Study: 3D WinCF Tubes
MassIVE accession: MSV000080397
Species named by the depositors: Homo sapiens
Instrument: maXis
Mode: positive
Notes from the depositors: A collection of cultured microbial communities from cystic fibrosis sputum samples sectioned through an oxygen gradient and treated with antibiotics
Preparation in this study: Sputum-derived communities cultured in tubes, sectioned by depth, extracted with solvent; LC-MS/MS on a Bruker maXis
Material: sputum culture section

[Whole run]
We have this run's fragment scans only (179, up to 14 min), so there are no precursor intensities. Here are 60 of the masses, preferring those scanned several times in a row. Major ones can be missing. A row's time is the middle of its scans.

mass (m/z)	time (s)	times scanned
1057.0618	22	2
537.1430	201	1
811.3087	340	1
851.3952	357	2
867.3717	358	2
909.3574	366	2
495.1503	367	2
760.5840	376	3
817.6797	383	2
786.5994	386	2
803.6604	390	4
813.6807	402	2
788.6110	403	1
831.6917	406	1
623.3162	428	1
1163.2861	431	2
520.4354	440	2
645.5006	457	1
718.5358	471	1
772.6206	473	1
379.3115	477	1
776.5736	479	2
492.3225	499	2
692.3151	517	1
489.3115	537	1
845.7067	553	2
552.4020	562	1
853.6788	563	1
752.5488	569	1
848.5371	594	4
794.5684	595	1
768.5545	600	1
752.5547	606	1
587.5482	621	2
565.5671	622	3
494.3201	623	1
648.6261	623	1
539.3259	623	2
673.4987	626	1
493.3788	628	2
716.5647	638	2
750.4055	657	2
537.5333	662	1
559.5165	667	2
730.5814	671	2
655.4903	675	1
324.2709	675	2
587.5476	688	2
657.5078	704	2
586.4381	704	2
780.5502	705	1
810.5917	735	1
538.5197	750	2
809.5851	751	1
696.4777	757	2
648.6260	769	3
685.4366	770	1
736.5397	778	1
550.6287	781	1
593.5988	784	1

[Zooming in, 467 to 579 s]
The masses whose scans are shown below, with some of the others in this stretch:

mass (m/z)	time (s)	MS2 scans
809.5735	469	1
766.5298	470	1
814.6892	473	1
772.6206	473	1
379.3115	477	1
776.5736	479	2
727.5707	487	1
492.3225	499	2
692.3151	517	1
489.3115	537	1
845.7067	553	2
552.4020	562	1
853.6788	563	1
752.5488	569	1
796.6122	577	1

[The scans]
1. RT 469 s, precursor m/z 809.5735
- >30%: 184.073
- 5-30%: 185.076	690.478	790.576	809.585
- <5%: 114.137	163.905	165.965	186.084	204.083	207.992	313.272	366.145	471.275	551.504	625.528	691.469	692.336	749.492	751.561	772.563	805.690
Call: Ion formula probably C45H82N2O8P+.
Peak formulas, by exact mass: 809.585 C45H82N2O8P+ precursor | 691.469 C40H68O7P+

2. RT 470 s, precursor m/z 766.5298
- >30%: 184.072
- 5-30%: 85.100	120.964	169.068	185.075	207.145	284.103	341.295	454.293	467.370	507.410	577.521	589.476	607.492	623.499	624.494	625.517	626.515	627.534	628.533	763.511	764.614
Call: Ion formula probably C41H78NNaO8P+. Another ion of the same compound would help confirm this.
Peak formulas, by exact mass: 627.534 C39H72NaO4+ | 454.293 C21H45NO7P+ | 85.100 C6H13+

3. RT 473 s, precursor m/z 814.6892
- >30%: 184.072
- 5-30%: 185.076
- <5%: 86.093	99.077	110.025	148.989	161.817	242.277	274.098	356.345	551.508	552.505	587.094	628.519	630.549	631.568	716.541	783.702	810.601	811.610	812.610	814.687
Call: Ion formula probably C47H94N2O6P+. What was isolated is the M+1 isotope of that ion.

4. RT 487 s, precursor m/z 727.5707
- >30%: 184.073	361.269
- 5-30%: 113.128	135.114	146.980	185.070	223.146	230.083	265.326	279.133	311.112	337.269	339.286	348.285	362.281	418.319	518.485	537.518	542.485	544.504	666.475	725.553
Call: Tentatively the lipid SM 36:3;O2 (C41H79N2O6P, [M+H]+). This scan alone may not settle the call.
Peak formulas, by exact mass: 544.504 C36H66NO2+ | 339.286 C21H39O3+ | 311.112 C14H20N2O4P+ | 185.070 C11H9N2O+ | 135.114 C5H15N2O2+

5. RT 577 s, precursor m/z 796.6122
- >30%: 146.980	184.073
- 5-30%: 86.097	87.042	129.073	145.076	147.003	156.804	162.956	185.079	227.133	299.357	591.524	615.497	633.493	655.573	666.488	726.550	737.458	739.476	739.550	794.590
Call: By mass alone: 86.097 C5H12N+.

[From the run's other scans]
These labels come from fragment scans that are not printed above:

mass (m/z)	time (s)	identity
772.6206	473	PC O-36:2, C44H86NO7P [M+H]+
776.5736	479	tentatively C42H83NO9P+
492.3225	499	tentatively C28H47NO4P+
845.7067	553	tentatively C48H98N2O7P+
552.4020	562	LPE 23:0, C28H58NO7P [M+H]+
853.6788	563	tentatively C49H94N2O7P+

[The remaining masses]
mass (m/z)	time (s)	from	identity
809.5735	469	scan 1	tentatively C45H82N2O8P+
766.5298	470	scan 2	tentatively C41H78NNaO8P+
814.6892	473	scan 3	perhaps an isotope peak of C47H94N2O6P+
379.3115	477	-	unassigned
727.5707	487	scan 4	tentatively SM 36:3;O2, C41H79N2O6P [M+H]+
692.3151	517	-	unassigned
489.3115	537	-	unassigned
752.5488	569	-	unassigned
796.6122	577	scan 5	unassigned